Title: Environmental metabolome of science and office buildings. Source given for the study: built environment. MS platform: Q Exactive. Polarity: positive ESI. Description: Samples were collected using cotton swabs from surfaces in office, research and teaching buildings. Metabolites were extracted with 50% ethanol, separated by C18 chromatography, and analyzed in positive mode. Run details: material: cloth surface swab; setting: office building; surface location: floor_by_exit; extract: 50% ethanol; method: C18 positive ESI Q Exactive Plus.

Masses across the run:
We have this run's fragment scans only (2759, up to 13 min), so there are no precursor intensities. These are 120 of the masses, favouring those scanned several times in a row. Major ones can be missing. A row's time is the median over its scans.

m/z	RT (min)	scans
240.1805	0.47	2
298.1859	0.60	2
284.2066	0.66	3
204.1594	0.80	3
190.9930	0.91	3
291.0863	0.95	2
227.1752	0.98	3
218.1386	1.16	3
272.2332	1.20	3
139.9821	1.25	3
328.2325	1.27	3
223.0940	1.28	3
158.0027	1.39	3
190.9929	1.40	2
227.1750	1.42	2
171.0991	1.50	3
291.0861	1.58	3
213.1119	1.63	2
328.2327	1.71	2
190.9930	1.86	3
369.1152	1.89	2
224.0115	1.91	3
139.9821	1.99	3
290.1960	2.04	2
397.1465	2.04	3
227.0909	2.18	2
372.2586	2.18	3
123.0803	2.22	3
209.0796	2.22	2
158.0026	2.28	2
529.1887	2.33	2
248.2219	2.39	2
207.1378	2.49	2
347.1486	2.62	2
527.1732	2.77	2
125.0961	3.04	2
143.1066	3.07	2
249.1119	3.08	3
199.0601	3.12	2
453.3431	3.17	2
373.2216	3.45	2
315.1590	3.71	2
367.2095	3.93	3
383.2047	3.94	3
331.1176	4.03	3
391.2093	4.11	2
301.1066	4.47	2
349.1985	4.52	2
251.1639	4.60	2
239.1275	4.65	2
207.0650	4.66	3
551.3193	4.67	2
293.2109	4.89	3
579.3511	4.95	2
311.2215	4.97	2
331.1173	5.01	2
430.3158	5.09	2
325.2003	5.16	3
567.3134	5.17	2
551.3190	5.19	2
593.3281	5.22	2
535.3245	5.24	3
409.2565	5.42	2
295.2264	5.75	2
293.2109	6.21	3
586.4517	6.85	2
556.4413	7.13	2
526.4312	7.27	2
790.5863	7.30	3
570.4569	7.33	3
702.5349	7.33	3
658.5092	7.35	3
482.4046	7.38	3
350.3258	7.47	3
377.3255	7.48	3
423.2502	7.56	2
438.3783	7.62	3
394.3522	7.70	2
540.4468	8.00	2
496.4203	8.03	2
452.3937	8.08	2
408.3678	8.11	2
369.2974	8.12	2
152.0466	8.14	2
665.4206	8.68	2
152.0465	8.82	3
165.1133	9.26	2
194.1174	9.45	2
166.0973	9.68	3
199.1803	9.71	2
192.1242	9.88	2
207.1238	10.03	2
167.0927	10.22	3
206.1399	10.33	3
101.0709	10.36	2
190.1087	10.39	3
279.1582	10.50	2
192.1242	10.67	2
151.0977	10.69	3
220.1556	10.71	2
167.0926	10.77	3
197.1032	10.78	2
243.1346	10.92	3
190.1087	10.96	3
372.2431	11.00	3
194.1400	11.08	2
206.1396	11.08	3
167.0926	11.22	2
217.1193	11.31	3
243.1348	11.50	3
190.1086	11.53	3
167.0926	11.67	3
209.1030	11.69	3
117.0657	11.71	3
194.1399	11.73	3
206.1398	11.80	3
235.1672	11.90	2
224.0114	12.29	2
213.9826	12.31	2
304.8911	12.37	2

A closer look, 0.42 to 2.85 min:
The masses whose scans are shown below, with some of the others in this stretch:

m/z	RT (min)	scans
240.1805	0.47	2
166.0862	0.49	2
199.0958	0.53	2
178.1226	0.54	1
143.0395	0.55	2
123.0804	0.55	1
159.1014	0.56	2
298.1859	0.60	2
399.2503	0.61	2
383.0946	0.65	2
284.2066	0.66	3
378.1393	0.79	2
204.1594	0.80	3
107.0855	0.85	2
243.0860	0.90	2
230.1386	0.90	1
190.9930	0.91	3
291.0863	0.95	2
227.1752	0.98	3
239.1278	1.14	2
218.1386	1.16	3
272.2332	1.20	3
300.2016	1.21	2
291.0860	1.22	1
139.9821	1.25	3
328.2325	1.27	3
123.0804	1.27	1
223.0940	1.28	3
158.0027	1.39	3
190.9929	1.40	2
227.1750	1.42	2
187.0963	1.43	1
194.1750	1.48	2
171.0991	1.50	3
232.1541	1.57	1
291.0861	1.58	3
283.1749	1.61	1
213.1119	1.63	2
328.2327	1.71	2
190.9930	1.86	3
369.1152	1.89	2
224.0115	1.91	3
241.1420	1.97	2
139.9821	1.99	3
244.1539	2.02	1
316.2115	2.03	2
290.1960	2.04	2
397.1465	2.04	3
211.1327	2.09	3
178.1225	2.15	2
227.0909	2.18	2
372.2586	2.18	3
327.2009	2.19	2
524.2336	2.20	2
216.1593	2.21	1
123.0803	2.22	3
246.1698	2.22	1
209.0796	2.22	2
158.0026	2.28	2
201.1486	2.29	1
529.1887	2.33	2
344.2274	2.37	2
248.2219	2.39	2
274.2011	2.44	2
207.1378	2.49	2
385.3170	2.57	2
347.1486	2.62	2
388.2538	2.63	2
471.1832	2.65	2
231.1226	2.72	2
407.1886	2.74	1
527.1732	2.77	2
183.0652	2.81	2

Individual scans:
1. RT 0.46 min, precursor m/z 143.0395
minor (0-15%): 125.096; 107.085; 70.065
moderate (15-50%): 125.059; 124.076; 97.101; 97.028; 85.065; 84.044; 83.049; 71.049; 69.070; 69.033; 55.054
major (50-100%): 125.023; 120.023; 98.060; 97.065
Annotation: By mass alone: 98.060 C5H8NO+, 97.065 C6H9O+, 84.044 C4H6NO+, 83.049 C5H7O+, 71.049 C4H7O+, 70.065 C4H8N+, 69.070 C5H9+, 69.033 C4H5O+. Commonly read as 84.044 (glutamate or glutamine fragment), though other structures fit.

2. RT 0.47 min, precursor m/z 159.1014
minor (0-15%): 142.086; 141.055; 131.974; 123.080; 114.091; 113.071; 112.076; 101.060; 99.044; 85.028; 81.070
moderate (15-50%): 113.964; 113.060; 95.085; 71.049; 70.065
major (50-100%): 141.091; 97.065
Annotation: Best formula C8H14O3 as [M+H]+; not identified further.
Peak assignments: 141.091: C8H13O2+ (loss of H2O) | 123.080: C8H11O+ (loss of 2 H2O) | 113.060: C6H9O2+ (loss of C2H6O) | 101.060: C5H9O2+ (loss of C3H6O) | 99.044: C5H7O2+ (loss of C3H8O) | 97.065: C6H9O+ (loss of C2H6O2) | 95.085: C7H11+ (loss of CH2O2 + H2O) | 85.028: C4H5O2+ (loss of C4H10O) | 81.070: C6H9+ (loss of C2H6O3) | 71.049: C4H7O+ (loss of C4H8O2)

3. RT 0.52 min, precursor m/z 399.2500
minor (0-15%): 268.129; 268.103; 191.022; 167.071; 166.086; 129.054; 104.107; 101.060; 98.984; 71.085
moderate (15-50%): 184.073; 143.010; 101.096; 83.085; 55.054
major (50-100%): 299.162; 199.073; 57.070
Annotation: Tri(butoxyethyl)phosphate, CCCCOCCOP(=O)(OCCOCCCC)OCCOCCCC or a close isomer (C18H39O7P, [M+H]+).
Peak assignments: 299.162: C12H28O6P+ | 199.073: C6H16O5P+ | 167.071: C9H11O3+ | 143.010: C2H8O5P+ | 129.054: C6H9O3+ | 101.096: C6H13O+ | 101.060: C5H9O2+ | 98.984: H4O4P+ | 83.085: C6H11+ | 71.085: C5H11+ | 57.070: C4H9+ | 55.054: C4H7+
Chance of each structure for C18H39O7P [M+H]+: 0.47 Tri(butoxyethyl)phosphate, CCCCOCCOP(=O)(OCCOCCCC)OCCOCCCC | 0.53 something else

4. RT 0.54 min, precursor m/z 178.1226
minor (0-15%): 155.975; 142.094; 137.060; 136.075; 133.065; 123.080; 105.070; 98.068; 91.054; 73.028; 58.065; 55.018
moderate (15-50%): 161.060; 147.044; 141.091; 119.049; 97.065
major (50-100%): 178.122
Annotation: Ion formula C11H16NO+; adduct and structure open.
Peak assignments: 178.122: C11H16NO+ precursor | 136.075: C8H10NO+ (loss of C3H6) | 133.065: C9H9O+ (loss of C2H7N) | 123.080: C8H11O+ (loss of C3H5N) | 119.049: C8H7O+ (loss of C3H9N) | 105.070: C8H9+ (loss of C3H7NO) | 97.065: C6H9O+ (loss of C5H7N) | 91.054: C7H7+ (loss of C4H9NO) | 58.065: C3H8N+ | 55.018: C3H3O+
Chance of each structure for C11H16NO [M]+: 0.33 trimethyl(phenacyl)azanium, C[N+](C)(C)CC(=O)c1ccccc1 | 0.67 something else

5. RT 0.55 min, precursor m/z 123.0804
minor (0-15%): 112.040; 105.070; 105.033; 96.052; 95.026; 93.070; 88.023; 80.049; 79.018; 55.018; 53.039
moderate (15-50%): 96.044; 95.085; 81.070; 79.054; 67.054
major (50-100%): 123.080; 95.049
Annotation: Appears at about the same time as scan 2, and the two masses fit one molecule, C8H14O3, as [M+H]+ there and [M+H-2H2O]+ here. The ion is then C8H11O+.
Peak assignments: 123.080: C8H11O+ precursor | 105.070: C8H9+ (loss of H2O) | 95.085: C7H11+ (loss of CO) | 95.049: C6H7O+ (loss of C2H4) | 93.070: C7H9+ (loss of CH2O) | 81.070: C6H9+ (loss of C2H2O) | 79.054: C6H7+ (loss of C2H4O) | 67.054: C5H7+ (loss of C3H4O) | 53.039: C4H5+ (loss of C4H6O)

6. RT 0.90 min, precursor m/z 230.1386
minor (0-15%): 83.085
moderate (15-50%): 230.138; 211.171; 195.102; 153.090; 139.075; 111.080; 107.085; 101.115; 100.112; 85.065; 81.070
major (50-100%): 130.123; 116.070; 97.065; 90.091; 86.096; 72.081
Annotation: Ion formula C11H20NO4+; adduct and structure open.
Peak assignments: 230.138: C11H20NO4+ precursor | 195.102: C11H15O3+ (loss of H2O + NH3) | 153.090: C9H13O2+ (loss of C2H7NO2) | 139.075: C8H11O2+ (loss of C3H9NO2) | 111.080: C7H11O+ | 107.085: C8H11+ | 97.065: C6H9O+ | 85.065: C5H9O+ | 83.085: C6H11+ | 81.070: C6H9+

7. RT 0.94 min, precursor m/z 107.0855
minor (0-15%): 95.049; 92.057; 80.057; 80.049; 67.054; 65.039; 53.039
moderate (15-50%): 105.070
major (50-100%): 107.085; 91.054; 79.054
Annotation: Ion formula C8H11+; adduct and structure open. Possibly formed in the source.
Peak assignments: 107.085: C8H11+ precursor | 91.054: C7H7+ (loss of CH4) | 79.054: C6H7+ (loss of C2H4) | 67.054: C5H7+ (loss of C3H4) | 65.039: C5H5+ (loss of C3H6) | 53.039: C4H5+ (loss of C4H6)

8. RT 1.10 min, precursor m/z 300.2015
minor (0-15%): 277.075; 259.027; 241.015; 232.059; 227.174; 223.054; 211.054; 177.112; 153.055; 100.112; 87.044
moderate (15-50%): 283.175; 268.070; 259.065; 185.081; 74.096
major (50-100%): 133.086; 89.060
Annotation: Ion formula C12H30NO7+; adduct and structure open.
Peak assignments: 283.175: C12H27O7+ (loss of NH3) | 153.055: C8H9O3+ | 133.086: C6H13O3+ | 89.060: C4H9O2+ | 87.044: C4H7O2+

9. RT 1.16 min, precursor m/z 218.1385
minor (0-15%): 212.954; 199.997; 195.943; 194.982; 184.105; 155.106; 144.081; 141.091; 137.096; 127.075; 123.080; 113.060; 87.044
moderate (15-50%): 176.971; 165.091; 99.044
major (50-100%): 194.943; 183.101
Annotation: Ion C10H20NO4+, likely [M+NH4]+ of C10H16O4; structure open.
Peak assignments: 183.101: C10H15O3+ (loss of H2O + NH3) | 165.091: C10H13O2+ (loss of 2 H2O + NH3) | 155.106: C9H15O2+ (loss of CH5NO2) | 141.091: C8H13O2+ (loss of C2H7NO2) | 137.096: C9H13O+ | 127.075: C7H11O2+ (loss of C3H9NO2) | 123.080: C8H11O+ | 113.060: C6H9O2+ | 99.044: C5H7O2+ | 87.044: C4H7O2+

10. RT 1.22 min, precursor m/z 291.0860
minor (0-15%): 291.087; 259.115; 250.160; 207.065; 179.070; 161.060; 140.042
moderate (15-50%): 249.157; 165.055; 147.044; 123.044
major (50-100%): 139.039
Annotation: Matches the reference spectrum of epicatechin. Formula C15H14O6, ion [M+H]+, structure C1(c2ccc(O)c(O)c2)Oc2cc(O)cc(O)c2CC1O. The spectrum does not separate it from 3`,4,4`,5,7-Pentahydroxyflavan (Oc1cc(O)c2c(c1)OC(c1ccc(O)c(O)c1)CC2O).
Peak assignments: 291.087: C15H15O6+ precursor | 207.065: C11H11O4+ (loss of C4H4O2) | 179.070: C10H11O3+ | 165.055: C9H9O3+ | 161.060: C10H9O2+ | 147.044: C9H7O2+ | 139.039: C7H7O3+ | 123.044: C7H7O2+

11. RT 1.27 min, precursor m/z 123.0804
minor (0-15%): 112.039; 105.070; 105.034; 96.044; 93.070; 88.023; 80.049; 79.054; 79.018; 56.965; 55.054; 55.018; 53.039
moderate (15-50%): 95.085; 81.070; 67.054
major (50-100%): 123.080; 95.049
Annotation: Ion formula C8H11O+; adduct and structure open.
Peak assignments: 123.080: C8H11O+ precursor | 105.070: C8H9+ (loss of H2O) | 95.085: C7H11+ (loss of CO) | 95.049: C6H7O+ (loss of C2H4) | 93.070: C7H9+ (loss of CH2O) | 81.070: C6H9+ (loss of C2H2O) | 79.054: C6H7+ (loss of C2H4O) | 79.018: C5H3O+ (loss of C3H8) | 67.054: C5H7+ (loss of C3H4O) | 55.018: C3H3O+ (loss of C5H8) | 53.039: C4H5+ (loss of C4H6O)

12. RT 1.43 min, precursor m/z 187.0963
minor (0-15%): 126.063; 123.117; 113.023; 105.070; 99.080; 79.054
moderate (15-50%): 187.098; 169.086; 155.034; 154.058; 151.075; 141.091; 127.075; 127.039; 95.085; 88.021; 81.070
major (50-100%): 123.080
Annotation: Ion formula C9H15O4+; adduct and structure open.
Peak assignments: 187.098: C9H15O4+ precursor | 169.086: C9H13O3+ (loss of H2O) | 151.075: C9H11O2+ (loss of 2 H2O) | 141.091: C8H13O2+ (loss of CH2O2) | 127.075: C7H11O2+ (loss of C2H4O2) | 127.039: C6H7O3+ (loss of C3H8O) | 123.080: C8H11O+ (loss of CH2O2 + H2O) | 113.023: C5H5O3+ (loss of C4H10O) | 105.070: C8H9+ | 99.080: C6H11O+ (loss of C3H4O3) | 95.085: C7H11+ (loss of C2H4O4) | 81.070: C6H9+ | 79.054: C6H7+

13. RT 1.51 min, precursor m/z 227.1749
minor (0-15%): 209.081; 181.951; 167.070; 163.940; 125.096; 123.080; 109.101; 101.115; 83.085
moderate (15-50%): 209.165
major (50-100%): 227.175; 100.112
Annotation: Ion formula C12H23N2O2+; adduct and structure open.
Peak assignments: 227.175: C12H23N2O2+ precursor | 209.165: C12H21N2O+ (loss of H2O) | 109.101: C8H13+ | 100.112: C6H14N+ | 83.085: C6H11+

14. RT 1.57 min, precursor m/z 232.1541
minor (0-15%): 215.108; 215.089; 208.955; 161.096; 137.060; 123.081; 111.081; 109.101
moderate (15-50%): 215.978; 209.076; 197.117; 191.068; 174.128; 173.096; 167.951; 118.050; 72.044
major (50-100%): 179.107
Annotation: Ion formula C11H22NO4+; adduct and structure open.
Peak assignments: 197.117: C11H17O3+ (loss of H2O + NH3) | 179.107: C11H15O2+ (loss of 2 H2O + NH3) | 161.096: C11H13O+ | 137.060: C8H9O2+ | 123.081: C8H11O+ | 111.081: C7H11O+ | 109.101: C8H13+

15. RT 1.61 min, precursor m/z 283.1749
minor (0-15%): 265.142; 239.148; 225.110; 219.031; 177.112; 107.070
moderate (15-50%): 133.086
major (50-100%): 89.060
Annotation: [M+H]+ of Hexaethylene glycol (C12H26O7); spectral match. OCCOCCOCCOCCOCCOCCO.
Peak assignments: 239.148: C10H23O6+ (loss of C2H4O) | 177.112: C8H17O4+ (*CCOCCOCCOCCO) | 133.086: C6H13O3+ (*CCOCCOCCO) | 89.060: C4H9O2+ (*CCOCCO)

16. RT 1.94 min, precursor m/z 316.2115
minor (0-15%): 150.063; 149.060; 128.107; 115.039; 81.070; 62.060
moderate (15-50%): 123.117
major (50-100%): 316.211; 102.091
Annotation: Ion C16H30NO5+, likely [M+H]+ of C16H29NO5; structure open. Class: Fatty Acyls.
Peak assignments: 316.211: C16H30NO5+ precursor | 149.060: C9H9O2+ | 123.117: C9H15+ | 115.039: C5H7O3+ | 102.091: C5H12NO+ | 81.070: C6H9+ | 62.060: C2H8NO+
Chance of each structure for C16H29NO5 [M+H]+: 0.11 COC(=O)CCC(=O)OCCN1C(C)(C)CC(O)CC1(C)C | 0.03 CC1(C)CC(OC(=O)CCCC(=O)O)CC(C)(C)N1CCO (in silico) | 0.03 COC(=O)CCC(=O)OC1CC(C)(C)N(CCO)C(C)(C)C1 (in silico) | 0.83 something else

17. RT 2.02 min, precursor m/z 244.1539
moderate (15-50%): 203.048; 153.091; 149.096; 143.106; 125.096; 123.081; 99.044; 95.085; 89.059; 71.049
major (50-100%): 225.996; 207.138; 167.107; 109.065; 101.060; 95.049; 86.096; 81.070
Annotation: Ion formula C12H22NO4+; adduct and structure open.
Peak assignments: 167.107: C10H15O2+ (loss of C2H7NO2) | 153.091: C9H13O2+ (loss of C3H9NO2) | 149.096: C10H13O+ | 143.106: C8H15O2+ | 125.096: C8H13O+ | 123.081: C8H11O+ | 109.065: C7H9O+ | 101.060: C5H9O2+ | 99.044: C5H7O2+ | 95.085: C7H11+ | 95.049: C6H7O+ | 89.059: C4H9O2+ | 81.070: C6H9+ | 71.049: C4H7O+

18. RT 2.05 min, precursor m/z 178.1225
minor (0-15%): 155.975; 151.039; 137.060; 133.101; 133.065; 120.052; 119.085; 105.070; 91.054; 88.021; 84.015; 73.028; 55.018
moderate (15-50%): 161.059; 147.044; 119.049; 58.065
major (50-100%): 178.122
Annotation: Ion formula C11H16NO+; adduct and structure open.
Peak assignments: 178.122: C11H16NO+ precursor | 133.101: C10H13+ (loss of CH3NO) | 133.065: C9H9O+ (loss of C2H7N) | 119.085: C9H11+ (loss of C2H5NO) | 119.049: C8H7O+ (loss of C3H9N) | 105.070: C8H9+ (loss of C3H7NO) | 91.054: C7H7+ (loss of C4H9NO) | 58.065: C3H8N+ | 55.018: C3H3O+
Chance of each structure for C11H16NO [M]+: 0.33 trimethyl(phenacyl)azanium, C[N+](C)(C)CC(=O)c1ccccc1 | 0.67 something else

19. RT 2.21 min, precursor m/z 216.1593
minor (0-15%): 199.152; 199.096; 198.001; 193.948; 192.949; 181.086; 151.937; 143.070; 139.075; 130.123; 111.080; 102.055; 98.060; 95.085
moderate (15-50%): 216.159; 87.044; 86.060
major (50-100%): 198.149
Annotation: Ion C11H22NO3+, likely [M+H]+ of C11H21NO3; structure open.
Peak assignments: 216.159: C11H22NO3+ precursor | 198.149: C11H20NO2+ (loss of H2O) | 143.070: C7H11O3+ (loss of C4H11N) | 139.075: C8H11O2+ | 130.123: C7H16NO+ (loss of C4H6O2) | 111.080: C7H11O+ | 102.055: C4H8NO2+ | 98.060: C5H8NO+ | 95.085: C7H11+ | 87.044: C4H7O2+ | 86.060: C4H8NO+

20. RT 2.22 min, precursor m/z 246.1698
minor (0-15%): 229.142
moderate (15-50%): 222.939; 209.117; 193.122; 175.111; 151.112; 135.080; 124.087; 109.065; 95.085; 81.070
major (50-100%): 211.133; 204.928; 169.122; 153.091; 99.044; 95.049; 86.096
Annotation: Ion formula C12H24NO4+; adduct and structure open.
Peak assignments: 211.133: C12H19O3+ (loss of H2O + NH3) | 193.122: C12H17O2+ (loss of 2 H2O + NH3) | 175.111: C12H15O+ | 169.122: C10H17O2+ (loss of C2H7NO2) | 153.091: C9H13O2+ | 151.112: C10H15O+ | 135.080: C9H11O+ | 109.065: C7H9O+ | 99.044: C5H7O2+ | 95.085: C7H11+ | 95.049: C6H7O+ | 81.070: C6H9+

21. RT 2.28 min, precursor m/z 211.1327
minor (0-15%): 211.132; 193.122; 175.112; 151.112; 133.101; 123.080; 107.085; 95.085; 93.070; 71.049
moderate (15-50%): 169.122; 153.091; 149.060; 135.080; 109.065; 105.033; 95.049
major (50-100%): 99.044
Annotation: Ion formula C12H19O3+; adduct and structure open.
Peak assignments: 211.132: C12H19O3+ precursor | 193.122: C12H17O2+ (loss of H2O) | 175.112: C12H15O+ (loss of 2 H2O) | 169.122: C10H17O2+ (loss of C2H2O) | 153.091: C9H13O2+ (loss of C3H6O) | 151.112: C10H15O+ (loss of C2H4O2) | 149.060: C9H9O2+ | 135.080: C9H11O+ (loss of C3H8O2) | 133.101: C10H13+ (loss of C2H6O3) | 123.080: C8H11O+ (loss of C4H8O2) | 109.065: C7H9O+ | 107.085: C8H11+ | 105.033: C7H5O+ | 99.044: C5H7O2+ | 95.085: C7H11+ | 95.049: C6H7O+ | 93.070: C7H9+ | 71.049: C4H7O+

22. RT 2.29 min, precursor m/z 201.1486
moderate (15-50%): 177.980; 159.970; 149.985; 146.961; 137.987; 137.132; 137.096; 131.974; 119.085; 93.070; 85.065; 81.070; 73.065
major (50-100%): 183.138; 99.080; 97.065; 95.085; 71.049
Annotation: Ion formula C11H21O3+; adduct and structure open.
Peak assignments: 183.138: C11H19O2+ (loss of H2O) | 137.132: C10H17+ (loss of CH2O2 + H2O) | 137.096: C9H13O+ | 119.085: C9H11+ | 99.080: C6H11O+ | 97.065: C6H9O+ | 95.085: C7H11+ | 93.070: C7H9+ | 85.065: C5H9O+ | 81.070: C6H9+ | 73.065: C4H9O+ | 71.049: C4H7O+

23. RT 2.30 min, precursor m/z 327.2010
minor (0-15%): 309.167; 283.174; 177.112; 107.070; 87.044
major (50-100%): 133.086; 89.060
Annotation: Ion formula C14H31O8+; adduct and structure open. Class: Organooxygen compounds.
Peak assignments: 283.174: C12H27O7+ (loss of C2H4O) | 177.112: C8H17O4+ | 133.086: C6H13O3+ | 89.060: C4H9O2+

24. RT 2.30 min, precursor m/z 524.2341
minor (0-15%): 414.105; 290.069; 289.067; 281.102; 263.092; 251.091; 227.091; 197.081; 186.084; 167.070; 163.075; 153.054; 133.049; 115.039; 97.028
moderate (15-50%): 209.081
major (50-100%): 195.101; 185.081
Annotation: Ion C22H38NO13+, likely [M+NH4]+ of C22H34O13; structure open.
Peak assignments: 281.102: C14H17O6+ | 263.092: C14H15O5+ | 251.091: C13H15O5+ | 227.091: C11H15O5+ | 209.081: C11H13O4+ | 197.081: C10H13O4+ | 195.101: C11H15O3+ | 185.081: C9H13O4+ | 167.070: C9H11O3+ | 163.075: C10H11O2+ | 153.054: C8H9O3+ | 133.049: C5H9O4+ | 115.039: C5H7O3+ | 97.028: C5H5O2+

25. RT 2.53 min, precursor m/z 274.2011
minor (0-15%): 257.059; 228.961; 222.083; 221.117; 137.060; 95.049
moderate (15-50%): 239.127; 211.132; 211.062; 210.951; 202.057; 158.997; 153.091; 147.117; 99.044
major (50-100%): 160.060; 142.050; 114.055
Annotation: Ion formula probably C14H28NO4+.
Peak assignments: 211.132: C12H19O3+ | 160.060: C6H10NO4+ | 147.117: C11H15+ | 137.060: C8H9O2+ | 99.044: C5H7O2+ | 95.049: C6H7O+

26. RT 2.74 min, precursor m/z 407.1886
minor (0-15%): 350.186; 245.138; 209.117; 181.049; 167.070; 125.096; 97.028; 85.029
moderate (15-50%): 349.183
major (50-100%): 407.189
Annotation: Ion formula probably C16H32NaO10+.
Peak assignments: 407.189: C16H32NaO10+ precursor | 349.183: C14H30NaO8+ (loss of C2H2O2) | 209.117: C12H17O3+ | 167.070: C9H11O3+ | 85.029: C4H5O2+

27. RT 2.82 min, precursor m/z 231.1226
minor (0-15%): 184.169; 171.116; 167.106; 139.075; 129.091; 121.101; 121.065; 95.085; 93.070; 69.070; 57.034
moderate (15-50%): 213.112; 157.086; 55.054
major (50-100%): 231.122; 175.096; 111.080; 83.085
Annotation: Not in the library, but it fragments like Suberyl glycine (O=C(O)CCCCCCC(=O)NCC(=O)O) offset by -0.9952 = +CH -N. So [M+H]+ of C11H18O5. The link is tentative.
Peak assignments: 231.122: C11H19O5+ precursor | 213.112: C11H17O4+ (loss of H2O) | 175.096: C8H15O4+ (loss of C3H4O) | 167.106: C10H15O2+ (loss of CH2O2 + H2O) | 157.086: C8H13O3+ (loss of C3H6O2) | 139.075: C8H11O2+ (loss of C3H8O3) | 129.091: C7H13O2+ | 121.065: C8H9O+ | 111.080: C7H11O+ | 95.085: C7H11+ | 93.070: C7H9+ | 83.085: C6H11+ | 69.070: C5H9+ | 55.054: C4H7+

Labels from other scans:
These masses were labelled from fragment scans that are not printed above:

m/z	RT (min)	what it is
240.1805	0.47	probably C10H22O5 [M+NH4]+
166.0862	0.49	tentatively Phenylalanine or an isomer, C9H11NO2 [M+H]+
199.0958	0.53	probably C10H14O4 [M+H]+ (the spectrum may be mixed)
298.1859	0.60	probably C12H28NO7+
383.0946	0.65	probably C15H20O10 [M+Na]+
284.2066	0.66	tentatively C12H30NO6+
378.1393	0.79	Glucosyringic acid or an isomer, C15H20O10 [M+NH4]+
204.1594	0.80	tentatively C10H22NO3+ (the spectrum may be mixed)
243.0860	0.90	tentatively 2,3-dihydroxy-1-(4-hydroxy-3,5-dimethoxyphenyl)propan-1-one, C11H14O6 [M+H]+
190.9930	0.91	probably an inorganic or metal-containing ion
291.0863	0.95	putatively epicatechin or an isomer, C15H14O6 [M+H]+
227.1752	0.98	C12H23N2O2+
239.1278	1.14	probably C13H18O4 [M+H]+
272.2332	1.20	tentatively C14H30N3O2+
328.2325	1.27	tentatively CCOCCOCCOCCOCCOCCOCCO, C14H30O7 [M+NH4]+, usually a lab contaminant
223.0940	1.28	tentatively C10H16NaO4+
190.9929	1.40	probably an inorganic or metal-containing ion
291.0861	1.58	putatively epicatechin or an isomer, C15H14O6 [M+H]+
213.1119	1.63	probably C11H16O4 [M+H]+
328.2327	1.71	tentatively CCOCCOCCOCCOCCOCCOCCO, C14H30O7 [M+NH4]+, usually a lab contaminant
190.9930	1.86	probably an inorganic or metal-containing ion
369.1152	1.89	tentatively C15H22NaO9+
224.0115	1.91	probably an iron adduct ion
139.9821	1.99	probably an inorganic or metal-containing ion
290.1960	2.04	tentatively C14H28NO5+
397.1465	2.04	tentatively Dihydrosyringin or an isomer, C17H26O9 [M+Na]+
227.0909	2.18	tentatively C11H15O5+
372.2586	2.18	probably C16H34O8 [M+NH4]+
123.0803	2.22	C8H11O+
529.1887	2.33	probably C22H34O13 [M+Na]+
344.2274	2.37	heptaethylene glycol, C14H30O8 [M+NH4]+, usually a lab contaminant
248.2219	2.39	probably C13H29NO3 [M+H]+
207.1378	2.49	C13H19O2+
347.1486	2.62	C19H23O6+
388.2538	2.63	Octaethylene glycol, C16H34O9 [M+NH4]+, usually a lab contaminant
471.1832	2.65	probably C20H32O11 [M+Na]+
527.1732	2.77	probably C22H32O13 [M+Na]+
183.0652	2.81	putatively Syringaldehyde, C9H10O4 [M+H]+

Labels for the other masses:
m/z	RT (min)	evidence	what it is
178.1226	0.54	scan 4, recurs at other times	C11H16NO+ (perhaps background, or a peak's tail)
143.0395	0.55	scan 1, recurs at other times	not assigned (perhaps background, or a peak's tail)
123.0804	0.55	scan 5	C8H11O+
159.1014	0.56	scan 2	probably C8H14O3 [M+H]+
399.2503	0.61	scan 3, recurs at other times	Tri(butoxyethyl)phosphate or an isomer, C18H39O7P [M+H]+, usually a lab contaminant (perhaps background, or a peak's tail)
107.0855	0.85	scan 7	C8H11+
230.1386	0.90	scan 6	C11H20NO4+
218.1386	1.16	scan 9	probably C10H16O4 [M+NH4]+
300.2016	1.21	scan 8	C12H30NO7+
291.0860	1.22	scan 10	putatively epicatechin or an isomer, C15H14O6 [M+H]+
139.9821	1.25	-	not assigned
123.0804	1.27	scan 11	C8H11O+
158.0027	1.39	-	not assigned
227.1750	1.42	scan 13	C12H23N2O2+
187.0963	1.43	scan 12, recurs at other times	C9H15O4+ (perhaps background, or a peak's tail)
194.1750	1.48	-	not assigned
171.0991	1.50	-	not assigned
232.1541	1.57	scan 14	C11H22NO4+
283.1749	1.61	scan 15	putatively Hexaethylene glycol, C12H26O7 [M+H]+, usually a lab contaminant
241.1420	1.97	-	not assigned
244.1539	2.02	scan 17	C12H22NO4+
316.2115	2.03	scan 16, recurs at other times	probably C16H29NO5 [M+H]+ (perhaps background, or a peak's tail)
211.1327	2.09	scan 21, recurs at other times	C12H19O3+ (perhaps background, or a peak's tail)
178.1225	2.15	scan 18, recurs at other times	C11H16NO+ (perhaps background, or a peak's tail)
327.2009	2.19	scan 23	C14H31O8+
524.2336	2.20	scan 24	probably C22H34O13 [M+NH4]+
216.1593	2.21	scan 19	probably C11H21NO3 [M+H]+
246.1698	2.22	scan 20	C12H24NO4+
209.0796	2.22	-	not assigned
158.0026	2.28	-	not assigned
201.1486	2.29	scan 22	C11H21O3+
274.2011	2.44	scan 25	tentatively C14H28NO4+
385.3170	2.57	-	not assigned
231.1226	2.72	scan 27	probably C11H18O5 [M+H]+
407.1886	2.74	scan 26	tentatively C16H32NaO10+